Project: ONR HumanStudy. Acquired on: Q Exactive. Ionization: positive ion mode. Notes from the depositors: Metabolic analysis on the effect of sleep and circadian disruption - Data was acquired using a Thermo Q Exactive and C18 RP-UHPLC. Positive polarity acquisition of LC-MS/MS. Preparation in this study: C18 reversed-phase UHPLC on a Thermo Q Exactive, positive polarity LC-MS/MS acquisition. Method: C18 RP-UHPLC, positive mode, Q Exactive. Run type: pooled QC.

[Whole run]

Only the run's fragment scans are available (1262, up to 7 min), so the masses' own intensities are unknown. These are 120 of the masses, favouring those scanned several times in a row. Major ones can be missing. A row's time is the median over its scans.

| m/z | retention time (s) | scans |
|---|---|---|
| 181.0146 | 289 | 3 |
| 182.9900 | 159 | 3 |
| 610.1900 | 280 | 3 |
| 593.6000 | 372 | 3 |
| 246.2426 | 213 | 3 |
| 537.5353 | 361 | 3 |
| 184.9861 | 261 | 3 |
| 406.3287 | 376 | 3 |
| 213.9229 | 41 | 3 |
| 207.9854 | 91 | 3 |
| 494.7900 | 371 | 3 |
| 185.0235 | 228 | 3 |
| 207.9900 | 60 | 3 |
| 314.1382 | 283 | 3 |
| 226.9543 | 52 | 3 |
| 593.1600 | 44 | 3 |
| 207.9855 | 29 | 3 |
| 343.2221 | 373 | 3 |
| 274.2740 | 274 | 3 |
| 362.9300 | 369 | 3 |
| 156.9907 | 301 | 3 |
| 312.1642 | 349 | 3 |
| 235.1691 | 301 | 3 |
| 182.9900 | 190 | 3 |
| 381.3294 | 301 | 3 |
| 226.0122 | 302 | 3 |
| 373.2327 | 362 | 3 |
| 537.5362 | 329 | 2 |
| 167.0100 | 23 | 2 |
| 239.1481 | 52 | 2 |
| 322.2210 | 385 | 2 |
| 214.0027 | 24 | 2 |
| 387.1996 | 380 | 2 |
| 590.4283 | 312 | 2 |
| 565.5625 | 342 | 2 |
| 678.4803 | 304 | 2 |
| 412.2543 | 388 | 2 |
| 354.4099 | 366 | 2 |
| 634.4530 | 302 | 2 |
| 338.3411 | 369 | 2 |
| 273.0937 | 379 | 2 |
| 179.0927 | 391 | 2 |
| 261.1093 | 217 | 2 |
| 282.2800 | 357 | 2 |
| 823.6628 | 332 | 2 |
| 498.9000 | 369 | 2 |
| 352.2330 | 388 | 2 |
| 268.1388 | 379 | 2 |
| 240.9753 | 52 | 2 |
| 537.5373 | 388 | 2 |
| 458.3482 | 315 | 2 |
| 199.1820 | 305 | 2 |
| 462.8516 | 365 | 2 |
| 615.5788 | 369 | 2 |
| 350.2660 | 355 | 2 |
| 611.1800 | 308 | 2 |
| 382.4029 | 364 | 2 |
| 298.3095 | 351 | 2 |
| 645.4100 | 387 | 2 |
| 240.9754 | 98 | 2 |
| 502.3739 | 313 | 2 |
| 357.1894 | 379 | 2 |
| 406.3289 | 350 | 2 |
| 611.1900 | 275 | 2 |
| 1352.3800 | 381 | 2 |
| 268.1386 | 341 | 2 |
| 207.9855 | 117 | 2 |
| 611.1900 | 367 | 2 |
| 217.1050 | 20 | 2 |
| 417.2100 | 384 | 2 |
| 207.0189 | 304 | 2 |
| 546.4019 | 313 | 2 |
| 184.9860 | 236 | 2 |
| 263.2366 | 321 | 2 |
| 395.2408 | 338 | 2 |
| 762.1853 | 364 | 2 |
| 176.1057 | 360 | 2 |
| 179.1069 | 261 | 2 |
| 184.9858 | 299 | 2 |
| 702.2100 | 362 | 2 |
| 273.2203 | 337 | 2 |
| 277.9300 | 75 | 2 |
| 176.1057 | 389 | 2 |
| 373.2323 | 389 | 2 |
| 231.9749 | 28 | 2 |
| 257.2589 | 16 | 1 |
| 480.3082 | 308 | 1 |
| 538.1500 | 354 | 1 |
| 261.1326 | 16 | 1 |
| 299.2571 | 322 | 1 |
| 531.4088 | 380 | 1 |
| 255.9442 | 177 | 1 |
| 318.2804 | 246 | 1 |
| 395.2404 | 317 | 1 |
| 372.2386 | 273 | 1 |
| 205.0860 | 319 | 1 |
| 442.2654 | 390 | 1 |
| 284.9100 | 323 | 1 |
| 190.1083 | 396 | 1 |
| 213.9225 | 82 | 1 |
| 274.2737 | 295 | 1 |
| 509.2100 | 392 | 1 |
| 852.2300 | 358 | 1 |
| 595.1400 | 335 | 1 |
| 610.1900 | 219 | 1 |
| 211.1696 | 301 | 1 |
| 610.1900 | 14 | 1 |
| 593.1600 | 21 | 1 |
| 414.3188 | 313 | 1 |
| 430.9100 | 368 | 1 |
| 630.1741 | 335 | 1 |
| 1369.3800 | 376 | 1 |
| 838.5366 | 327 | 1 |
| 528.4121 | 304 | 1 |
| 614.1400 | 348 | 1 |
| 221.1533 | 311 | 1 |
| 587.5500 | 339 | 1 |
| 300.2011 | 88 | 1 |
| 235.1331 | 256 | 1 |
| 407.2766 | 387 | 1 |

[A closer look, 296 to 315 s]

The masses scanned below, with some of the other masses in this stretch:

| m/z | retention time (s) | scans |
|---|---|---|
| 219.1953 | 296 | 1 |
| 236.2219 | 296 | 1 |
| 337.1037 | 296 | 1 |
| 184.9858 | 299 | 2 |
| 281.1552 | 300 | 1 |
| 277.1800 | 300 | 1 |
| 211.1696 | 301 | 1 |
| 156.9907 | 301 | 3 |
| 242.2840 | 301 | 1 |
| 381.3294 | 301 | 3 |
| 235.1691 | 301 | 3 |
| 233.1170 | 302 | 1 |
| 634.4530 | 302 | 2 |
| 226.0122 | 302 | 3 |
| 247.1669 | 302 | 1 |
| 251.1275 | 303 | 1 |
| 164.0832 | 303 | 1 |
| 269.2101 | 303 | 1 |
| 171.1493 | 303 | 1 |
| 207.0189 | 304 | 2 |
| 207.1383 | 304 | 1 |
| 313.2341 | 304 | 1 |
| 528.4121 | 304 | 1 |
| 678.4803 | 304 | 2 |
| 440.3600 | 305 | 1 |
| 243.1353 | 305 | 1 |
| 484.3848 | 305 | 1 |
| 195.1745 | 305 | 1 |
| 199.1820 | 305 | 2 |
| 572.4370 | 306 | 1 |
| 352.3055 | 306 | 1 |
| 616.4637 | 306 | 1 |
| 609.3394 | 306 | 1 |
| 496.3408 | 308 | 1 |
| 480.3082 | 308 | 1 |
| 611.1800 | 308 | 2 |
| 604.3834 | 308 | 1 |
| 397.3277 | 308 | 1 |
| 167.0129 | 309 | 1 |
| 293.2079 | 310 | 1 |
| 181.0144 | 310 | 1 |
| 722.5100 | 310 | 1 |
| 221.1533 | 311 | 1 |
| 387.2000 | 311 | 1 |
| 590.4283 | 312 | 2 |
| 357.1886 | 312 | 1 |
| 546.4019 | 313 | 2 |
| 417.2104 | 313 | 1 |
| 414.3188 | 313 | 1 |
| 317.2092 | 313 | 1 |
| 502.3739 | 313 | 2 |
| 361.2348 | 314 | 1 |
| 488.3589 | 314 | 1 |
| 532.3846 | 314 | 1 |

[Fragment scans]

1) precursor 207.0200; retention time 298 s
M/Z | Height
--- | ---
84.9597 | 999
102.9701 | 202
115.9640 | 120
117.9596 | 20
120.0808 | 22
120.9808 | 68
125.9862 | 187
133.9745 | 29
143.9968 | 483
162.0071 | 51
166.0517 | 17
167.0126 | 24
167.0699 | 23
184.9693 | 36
Reads as inorganic or metal-containing ion. (p = 0.80)

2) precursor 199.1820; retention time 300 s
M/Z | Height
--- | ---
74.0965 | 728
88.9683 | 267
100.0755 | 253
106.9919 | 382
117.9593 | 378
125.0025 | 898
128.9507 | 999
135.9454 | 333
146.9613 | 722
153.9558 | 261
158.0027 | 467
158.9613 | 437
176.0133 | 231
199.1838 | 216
No formula scored well. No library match.

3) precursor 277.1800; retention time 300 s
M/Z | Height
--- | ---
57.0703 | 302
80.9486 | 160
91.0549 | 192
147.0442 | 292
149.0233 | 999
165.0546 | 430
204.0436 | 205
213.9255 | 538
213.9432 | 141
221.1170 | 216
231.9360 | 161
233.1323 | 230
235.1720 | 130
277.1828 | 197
Ion formula probably C17H25O3+. (p = 0.80).
Peak assignments:
- 277.1828: C17H25O3+ (precursor)
- 221.1170: C13H17O3+ (loss of C4H8)
- 165.0546: C9H9O3+
- 149.0233: C8H5O3+
- 147.0442: C9H7O2+
- 91.0549: C7H7+
- 57.0703: C4H9+

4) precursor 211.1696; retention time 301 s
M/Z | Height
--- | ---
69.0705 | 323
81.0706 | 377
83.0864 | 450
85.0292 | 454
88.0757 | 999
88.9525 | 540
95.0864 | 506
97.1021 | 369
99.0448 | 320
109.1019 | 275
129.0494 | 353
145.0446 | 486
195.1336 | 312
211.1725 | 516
No formula scored well. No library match.

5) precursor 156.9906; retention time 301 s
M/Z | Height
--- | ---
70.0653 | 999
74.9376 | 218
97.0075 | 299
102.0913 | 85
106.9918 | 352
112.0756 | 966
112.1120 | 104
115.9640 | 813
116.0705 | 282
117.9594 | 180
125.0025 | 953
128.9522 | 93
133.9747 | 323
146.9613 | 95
No formula scored well. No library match.

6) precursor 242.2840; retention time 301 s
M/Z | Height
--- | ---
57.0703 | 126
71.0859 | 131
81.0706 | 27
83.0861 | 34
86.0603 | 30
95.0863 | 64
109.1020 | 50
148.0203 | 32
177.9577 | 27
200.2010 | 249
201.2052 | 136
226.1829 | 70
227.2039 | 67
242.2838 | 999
Ion formula probably C16H36N+.

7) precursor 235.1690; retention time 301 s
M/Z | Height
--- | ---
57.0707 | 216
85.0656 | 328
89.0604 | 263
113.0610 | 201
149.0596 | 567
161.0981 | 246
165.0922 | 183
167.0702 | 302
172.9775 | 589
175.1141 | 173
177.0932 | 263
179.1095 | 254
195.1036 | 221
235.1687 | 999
Ion formula probably C15H23O2+.

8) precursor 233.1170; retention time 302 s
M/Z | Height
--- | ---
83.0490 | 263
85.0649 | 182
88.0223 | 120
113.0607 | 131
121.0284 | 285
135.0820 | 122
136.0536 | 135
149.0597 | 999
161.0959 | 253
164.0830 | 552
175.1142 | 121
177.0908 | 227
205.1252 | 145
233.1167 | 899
Ion formula C14H17O3+; adduct and structure open. (p = 0.99).
Peak assignments:
- 233.1167: C14H17O3+ (precursor)
- 177.0908: C11H13O2+ (loss of C3H4O)
- 161.0959: C11H13O+ (loss of C3H4O2)
- 149.0597: C9H9O2+ (loss of C5H8O)
- 121.0284: C7H5O2+
- 113.0607: C6H9O2+
- 85.0649: C5H9O+
- 83.0490: C5H7O+

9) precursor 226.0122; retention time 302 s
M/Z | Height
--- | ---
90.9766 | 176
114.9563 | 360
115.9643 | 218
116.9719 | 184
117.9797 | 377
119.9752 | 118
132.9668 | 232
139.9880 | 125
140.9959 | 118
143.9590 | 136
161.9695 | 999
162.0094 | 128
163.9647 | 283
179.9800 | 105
Reads as inorganic or metal-containing ion. (p = 0.80)

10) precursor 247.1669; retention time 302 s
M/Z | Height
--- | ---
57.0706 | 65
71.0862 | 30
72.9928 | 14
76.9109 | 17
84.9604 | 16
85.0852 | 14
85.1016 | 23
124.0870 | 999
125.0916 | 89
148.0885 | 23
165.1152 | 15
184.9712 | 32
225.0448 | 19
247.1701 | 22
Ion formula C12H19N6+; adduct and structure open. (p = 0.97).
Peak assignments:
- 124.0870: C6H10N3+
- 57.0706: C4H9+

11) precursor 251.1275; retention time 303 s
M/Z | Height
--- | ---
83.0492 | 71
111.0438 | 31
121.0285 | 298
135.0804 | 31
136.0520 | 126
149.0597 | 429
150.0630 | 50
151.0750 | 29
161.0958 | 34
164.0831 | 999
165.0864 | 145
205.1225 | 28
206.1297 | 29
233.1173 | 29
C14H19O4+; most likely C14H18O4 as [M+H]+. No structure assigned. (p = 0.89).
Peak assignments:
- 149.0597: C9H9O2+
- 121.0285: C7H5O2+
- 83.0492: C5H7O+

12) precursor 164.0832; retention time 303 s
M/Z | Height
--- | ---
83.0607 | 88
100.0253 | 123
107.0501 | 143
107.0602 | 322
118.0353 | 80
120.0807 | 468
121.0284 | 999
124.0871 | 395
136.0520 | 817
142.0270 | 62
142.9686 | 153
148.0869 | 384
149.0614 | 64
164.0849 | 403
Mass differences fit C2H4 to 136.0520. Formula candidates: C8H10N3O+, score 0.14. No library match.

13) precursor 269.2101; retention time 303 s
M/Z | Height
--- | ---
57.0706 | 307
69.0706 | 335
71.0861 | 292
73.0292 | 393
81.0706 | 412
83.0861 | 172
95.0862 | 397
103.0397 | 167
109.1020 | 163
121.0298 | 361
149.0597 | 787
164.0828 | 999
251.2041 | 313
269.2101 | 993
No formula scored well. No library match.

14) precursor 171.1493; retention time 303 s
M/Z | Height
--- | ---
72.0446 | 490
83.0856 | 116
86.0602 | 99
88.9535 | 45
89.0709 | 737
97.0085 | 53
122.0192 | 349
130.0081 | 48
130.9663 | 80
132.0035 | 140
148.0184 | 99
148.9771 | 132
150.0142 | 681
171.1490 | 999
Ion formula C9H19N2O+; adduct and structure open. A better scan would help confirm this.

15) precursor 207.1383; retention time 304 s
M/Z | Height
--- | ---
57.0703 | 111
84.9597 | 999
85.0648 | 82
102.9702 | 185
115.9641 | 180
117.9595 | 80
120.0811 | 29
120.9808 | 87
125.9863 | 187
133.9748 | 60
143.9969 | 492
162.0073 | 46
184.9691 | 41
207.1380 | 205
Ion formula probably C13H19O2+. The call may need more than this one scan. Some main peaks are unassigned, so the spectrum may be mixed.

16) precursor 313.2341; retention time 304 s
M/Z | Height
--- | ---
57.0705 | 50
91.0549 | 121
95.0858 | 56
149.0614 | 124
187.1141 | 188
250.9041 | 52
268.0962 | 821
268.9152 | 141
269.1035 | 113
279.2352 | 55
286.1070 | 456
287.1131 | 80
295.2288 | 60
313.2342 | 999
No formula scored well. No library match.

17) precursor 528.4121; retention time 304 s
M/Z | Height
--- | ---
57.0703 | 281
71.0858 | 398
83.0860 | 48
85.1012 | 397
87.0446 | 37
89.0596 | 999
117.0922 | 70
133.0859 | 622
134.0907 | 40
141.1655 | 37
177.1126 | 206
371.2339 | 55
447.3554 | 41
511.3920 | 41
Likely CCCCCCCCCCOCCOCCOCCOCCOCCOCCOCCOCCO or a close isomer (C26H54O9, [M+NH4]+). (p = 0.71).
Peak assignments:
- 177.1126: C8H17O4+
- 133.0859: C6H13O3+
- 117.0922: C6H13O2+
- 89.0596: C4H9O2+
- 85.1012: C6H13+
- 83.0860: C6H11+
- 71.0858: C5H11+
- 57.0703: C4H9+

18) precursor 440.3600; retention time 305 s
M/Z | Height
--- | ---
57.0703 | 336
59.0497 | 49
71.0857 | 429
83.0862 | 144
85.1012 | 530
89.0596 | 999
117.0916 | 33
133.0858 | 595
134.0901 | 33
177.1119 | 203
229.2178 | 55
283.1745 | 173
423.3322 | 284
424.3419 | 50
Tentatively CCCCCCCCCCOCCOCCOCCOCCOCCOCCO or a related isomer (C22H46O7, [M+NH4]+). (p = 0.63). Class: Organooxygen compounds.
Peak assignments:
- 423.3322: C22H47O7+ (loss of NH3)
- 283.1745: C12H27O7+
- 229.2178: C14H29O2+
- 177.1119: C8H17O4+
- 133.0858: C6H13O3+
- 89.0596: C4H9O2+
- 85.1012: C6H13+
- 83.0862: C6H11+
- 71.0857: C5H11+
- 59.0497: C3H7O+
- 57.0703: C4H9+

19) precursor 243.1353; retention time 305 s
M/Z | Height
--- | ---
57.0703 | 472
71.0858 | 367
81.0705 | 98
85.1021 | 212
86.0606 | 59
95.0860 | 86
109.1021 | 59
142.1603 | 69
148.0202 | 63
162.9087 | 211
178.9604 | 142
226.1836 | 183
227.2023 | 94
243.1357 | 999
Formula candidates: C11H19N2O4+, score 0.10. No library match.

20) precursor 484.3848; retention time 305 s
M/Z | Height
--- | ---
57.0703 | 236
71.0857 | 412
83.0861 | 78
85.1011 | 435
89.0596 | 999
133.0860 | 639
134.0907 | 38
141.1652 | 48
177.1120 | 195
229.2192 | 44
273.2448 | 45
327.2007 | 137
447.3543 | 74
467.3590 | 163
Tentatively CCCCCCCCCCOCCOCCOCCOCCOCCOCCOCCO or a related isomer (C24H50O8, [M+NH4]+). (p = 0.67). Class: Organooxygen compounds.
Peak assignments:
- 467.3590: C24H51O8+ (loss of NH3)
- 327.2007: C14H31O8+
- 177.1120: C8H17O4+
- 141.1652: C10H21+
- 133.0860: C6H13O3+
- 89.0596: C4H9O2+
- 85.1011: C6H13+
- 83.0861: C6H11+
- 71.0857: C5H11+
- 57.0703: C4H9+

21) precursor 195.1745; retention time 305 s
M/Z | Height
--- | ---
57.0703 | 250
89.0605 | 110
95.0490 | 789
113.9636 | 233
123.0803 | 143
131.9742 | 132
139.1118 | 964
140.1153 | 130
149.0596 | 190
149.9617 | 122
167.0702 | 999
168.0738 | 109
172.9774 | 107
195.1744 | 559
Ion formula probably C13H23O+. (p = 0.60).
Peak assignments:
- 195.1744: C13H23O+ (precursor)
- 139.1118: C9H15O+ (loss of C4H8)
- 123.0803: C8H11O+ (loss of C5H12)
- 95.0490: C6H7O+
- 57.0703: C4H9+

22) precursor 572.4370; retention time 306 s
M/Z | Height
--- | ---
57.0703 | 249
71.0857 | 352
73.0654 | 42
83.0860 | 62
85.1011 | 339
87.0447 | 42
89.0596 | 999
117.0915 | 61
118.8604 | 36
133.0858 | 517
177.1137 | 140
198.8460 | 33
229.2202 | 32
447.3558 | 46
Tentatively CCCCCCCCCCOCCOCCOCCOCCOCCOCCOCCOCCOCCO or a related isomer (C28H58O10, [M+NH4]+). (p = 0.53). Class: Organooxygen compounds.
Peak assignments:
- 177.1137: C8H17O4+
- 133.0858: C6H13O3+
- 117.0915: C6H13O2+
- 89.0596: C4H9O2+
- 87.0447: C4H7O2+
- 85.1011: C6H13+
- 83.0860: C6H11+
- 73.0654: C4H9O+
- 71.0857: C5H11+
- 57.0703: C4H9+

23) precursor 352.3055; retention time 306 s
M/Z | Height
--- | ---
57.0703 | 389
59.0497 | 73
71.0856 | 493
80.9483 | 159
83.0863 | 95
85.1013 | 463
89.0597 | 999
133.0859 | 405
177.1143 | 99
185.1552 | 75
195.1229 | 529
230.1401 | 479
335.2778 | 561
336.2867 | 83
Tentatively 2-[2-[2-(2-decoxyethoxy)ethoxy]ethoxy]ethanol, CCCCCCCCCCOCCOCCOCCOCCO or a related isomer (C18H38O5, [M+NH4]+). (p = 0.59). Class: Organooxygen compounds.
Peak assignments:
- 335.2778: C18H39O5+ (loss of NH3)
- 195.1229: C8H19O5+
- 185.1552: C11H21O2+
- 85.1013: C6H13+
- 83.0863: C6H11+
- 71.0856: C5H11+
- 59.0497: C3H7O+
- 57.0703: C4H9+

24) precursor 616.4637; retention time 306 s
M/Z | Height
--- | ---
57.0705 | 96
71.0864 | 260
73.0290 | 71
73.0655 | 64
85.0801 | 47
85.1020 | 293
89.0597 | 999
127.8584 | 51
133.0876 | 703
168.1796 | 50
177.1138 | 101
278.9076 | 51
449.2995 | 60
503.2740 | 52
Ion formula C30H66NO11+; adduct and structure open. (p = 0.99). Class: Organooxygen compounds.
Peak assignments:
- 89.0597: C4H9O2+
- 85.1020: C6H13+
- 73.0655: C4H9O+
- 73.0290: C3H5O2+
- 71.0864: C5H11+
- 57.0705: C4H9+

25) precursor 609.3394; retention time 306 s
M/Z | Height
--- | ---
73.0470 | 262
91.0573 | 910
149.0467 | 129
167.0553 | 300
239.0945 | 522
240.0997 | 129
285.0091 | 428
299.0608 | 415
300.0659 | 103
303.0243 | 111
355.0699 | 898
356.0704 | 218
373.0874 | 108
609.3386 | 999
Ion formula C34H50NaO8+; adduct and structure open. Another ion of the same compound would help confirm this. Some main peaks are unassigned, so the spectrum may be mixed.

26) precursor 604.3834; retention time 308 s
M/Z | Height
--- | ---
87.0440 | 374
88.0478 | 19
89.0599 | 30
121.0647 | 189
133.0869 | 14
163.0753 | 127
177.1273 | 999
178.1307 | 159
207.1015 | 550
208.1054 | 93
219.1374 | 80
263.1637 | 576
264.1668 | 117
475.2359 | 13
Tentatively Cc1cc(CCC(=O)OCCOCCOCCOC(=O)CCc2cc(C)c(O)c(C(C)(C)C)c2)cc(C(C)(C)C)c1O (C34H50O8, [M+NH4]+). (p = 0.65). Class: Benzene and substituted derivatives.
Peak assignments:
- 263.1637: C16H23O3+
- 219.1374: C14H19O2+
- 207.1015: C12H15O3+
- 177.1273: C12H17O+
- 163.0753: C10H11O2+
- 121.0647: C8H9O+
- 87.0440: C4H7O2+
Possible structures for C34H50O8 [M+NH4]+ (probability):
- Cc1cc(CCC(=O)OCCOCCOCCOC(=O)CCc2cc(C)c(O)c(C(C)(C)C)c2)cc(C(C)(C)C)c1O: 0.65
- something else: 0.35

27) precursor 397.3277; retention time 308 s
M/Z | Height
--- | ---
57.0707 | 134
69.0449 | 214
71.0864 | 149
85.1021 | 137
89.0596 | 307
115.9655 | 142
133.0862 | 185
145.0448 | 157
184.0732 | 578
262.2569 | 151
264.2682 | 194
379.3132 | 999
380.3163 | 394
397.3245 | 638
No formula scored well. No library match.

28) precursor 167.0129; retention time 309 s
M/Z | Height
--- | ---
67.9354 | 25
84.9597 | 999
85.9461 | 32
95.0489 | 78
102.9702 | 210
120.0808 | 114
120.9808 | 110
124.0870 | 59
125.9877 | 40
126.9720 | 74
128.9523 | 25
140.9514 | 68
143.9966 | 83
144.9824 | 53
Reads as inorganic or metal-containing ion. (p = 0.80)

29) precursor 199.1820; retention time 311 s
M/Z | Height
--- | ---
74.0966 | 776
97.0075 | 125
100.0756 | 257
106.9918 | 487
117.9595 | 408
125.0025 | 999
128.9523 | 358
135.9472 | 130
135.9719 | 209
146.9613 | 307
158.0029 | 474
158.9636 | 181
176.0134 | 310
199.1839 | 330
No formula scored well. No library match.

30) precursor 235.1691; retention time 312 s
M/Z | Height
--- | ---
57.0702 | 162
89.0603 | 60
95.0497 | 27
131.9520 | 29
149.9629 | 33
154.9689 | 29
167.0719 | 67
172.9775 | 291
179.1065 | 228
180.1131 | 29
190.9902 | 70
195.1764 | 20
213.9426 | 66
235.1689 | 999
Ion formula C15H23O2+; adduct and structure open.

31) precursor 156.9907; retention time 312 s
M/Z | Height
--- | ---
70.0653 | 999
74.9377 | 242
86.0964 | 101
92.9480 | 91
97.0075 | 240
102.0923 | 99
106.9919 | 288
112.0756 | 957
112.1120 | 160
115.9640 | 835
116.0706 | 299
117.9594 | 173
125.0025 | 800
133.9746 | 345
No formula scored well. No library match.

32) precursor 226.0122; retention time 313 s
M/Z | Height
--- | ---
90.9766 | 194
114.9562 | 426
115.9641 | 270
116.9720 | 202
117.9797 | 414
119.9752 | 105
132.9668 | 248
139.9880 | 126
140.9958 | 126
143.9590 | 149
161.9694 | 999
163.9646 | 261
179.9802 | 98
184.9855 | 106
Reads as inorganic or metal-containing ion. (p = 0.80)

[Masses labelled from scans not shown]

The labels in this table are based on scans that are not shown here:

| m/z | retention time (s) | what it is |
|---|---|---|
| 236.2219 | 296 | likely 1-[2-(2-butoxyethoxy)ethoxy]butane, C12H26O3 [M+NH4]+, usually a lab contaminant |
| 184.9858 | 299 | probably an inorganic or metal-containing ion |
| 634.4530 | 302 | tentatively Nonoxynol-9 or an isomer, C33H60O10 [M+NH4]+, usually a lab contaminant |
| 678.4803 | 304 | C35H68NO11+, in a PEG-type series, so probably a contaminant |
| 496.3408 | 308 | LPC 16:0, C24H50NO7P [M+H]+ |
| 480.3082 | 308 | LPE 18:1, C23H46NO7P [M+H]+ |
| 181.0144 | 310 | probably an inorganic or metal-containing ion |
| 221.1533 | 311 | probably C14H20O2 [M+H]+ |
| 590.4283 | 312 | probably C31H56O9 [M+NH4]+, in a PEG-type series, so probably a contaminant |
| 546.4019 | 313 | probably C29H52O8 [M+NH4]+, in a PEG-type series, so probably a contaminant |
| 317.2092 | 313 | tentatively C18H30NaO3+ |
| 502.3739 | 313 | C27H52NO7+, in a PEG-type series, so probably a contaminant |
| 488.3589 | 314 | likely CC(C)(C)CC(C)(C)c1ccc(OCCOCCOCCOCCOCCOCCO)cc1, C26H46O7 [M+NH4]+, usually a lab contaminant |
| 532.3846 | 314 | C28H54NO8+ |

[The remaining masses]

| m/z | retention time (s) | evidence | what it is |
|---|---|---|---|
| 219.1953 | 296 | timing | probably [M+H]+ of the molecule that gives 236.2219 (likely 1-[2-(2-butoxyethoxy)ethoxy]butane), usually a lab contaminant |
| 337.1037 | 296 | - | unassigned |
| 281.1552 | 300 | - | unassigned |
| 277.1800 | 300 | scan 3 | tentatively C17H25O3+ |
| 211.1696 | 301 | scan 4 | unassigned |
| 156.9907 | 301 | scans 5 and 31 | unassigned |
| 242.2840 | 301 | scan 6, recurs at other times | tentatively C16H36N+ (perhaps background, or a peak's tail) |
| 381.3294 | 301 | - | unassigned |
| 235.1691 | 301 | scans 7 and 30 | tentatively C15H23O2+ |
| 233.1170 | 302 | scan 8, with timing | probably [M+H-H2O]+ of the molecule that gives 251.1275 (C14H18O4) |
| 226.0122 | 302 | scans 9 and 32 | probably an inorganic or metal-containing ion |
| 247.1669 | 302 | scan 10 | C12H19N6+ |
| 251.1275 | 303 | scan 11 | probably C14H18O4 [M+H]+ |
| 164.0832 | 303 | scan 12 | unassigned |
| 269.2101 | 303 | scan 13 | unassigned |
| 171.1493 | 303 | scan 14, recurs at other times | probably C9H19N2O+ (perhaps background, or a peak's tail) |
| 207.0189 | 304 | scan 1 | probably an inorganic or metal-containing ion |
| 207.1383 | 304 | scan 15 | tentatively C13H19O2+ (the spectrum may be mixed) |
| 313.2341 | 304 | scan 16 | unassigned |
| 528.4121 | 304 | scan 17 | likely CCCCCCCCCCOCCOCCOCCOCCOCCOCCOCCOCCO or an isomer, C26H54O9 [M+NH4]+, usually a lab contaminant |
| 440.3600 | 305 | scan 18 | tentatively CCCCCCCCCCOCCOCCOCCOCCOCCOCCO or an isomer, C22H46O7 [M+NH4]+, usually a lab contaminant |
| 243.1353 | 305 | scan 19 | unassigned |
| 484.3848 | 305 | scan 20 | tentatively CCCCCCCCCCOCCOCCOCCOCCOCCOCCOCCO or an isomer, C24H50O8 [M+NH4]+, usually a lab contaminant |
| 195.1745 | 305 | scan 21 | tentatively C13H23O+ |
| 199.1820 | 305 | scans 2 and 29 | unassigned |
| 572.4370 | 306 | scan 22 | tentatively CCCCCCCCCCOCCOCCOCCOCCOCCOCCOCCOCCOCCO or an isomer, C28H58O10 [M+NH4]+, usually a lab contaminant |
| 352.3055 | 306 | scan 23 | tentatively 2-[2-[2-(2-decoxyethoxy)ethoxy]ethoxy]ethanol or an isomer, C18H38O5 [M+NH4]+, usually a lab contaminant |
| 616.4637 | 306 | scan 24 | C30H66NO11+, in a PEG-type series, so probably a contaminant |
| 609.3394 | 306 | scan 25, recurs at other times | probably C34H50NaO8+ (the spectrum may be mixed) (perhaps background, or a peak's tail) |
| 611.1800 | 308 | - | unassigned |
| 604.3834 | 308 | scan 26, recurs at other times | tentatively Cc1cc(CCC(=O)OCCOCCOCCOC(=O)CCc2cc(C)c(O)c(C(C)(C)C)c2)cc(C(C)(C)C)c1O, C34H50O8 [M+NH4]+, usually a lab contaminant (perhaps background, or a peak's tail) |
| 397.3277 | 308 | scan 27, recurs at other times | unassigned (perhaps background, or a peak's tail) |
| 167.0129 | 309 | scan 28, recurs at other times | probably an inorganic or metal-containing ion (perhaps background, or a peak's tail) |
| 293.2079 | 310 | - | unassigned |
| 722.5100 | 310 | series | likely a PEG-type polymer or detergent, one of a series with steps of C2H4O |
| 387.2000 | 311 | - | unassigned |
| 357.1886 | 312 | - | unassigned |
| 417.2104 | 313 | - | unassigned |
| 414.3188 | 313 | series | likely a PEG-type polymer or detergent, one of a series with steps of C2H4O |
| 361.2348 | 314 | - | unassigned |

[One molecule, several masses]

- At 296 s, 2 masses probably come from one molecule, likely 1-[2-(2-butoxyethoxy)ethoxy]butane (C12H26O3), usually a lab contaminant: 236.2219 [M+NH4]+ and 219.1953 [M+H]+.
- At 303 s, 2 masses probably come from one molecule, C14H18O4: 251.1275 [M+H]+ and 233.1170 [M+H-H2O]+.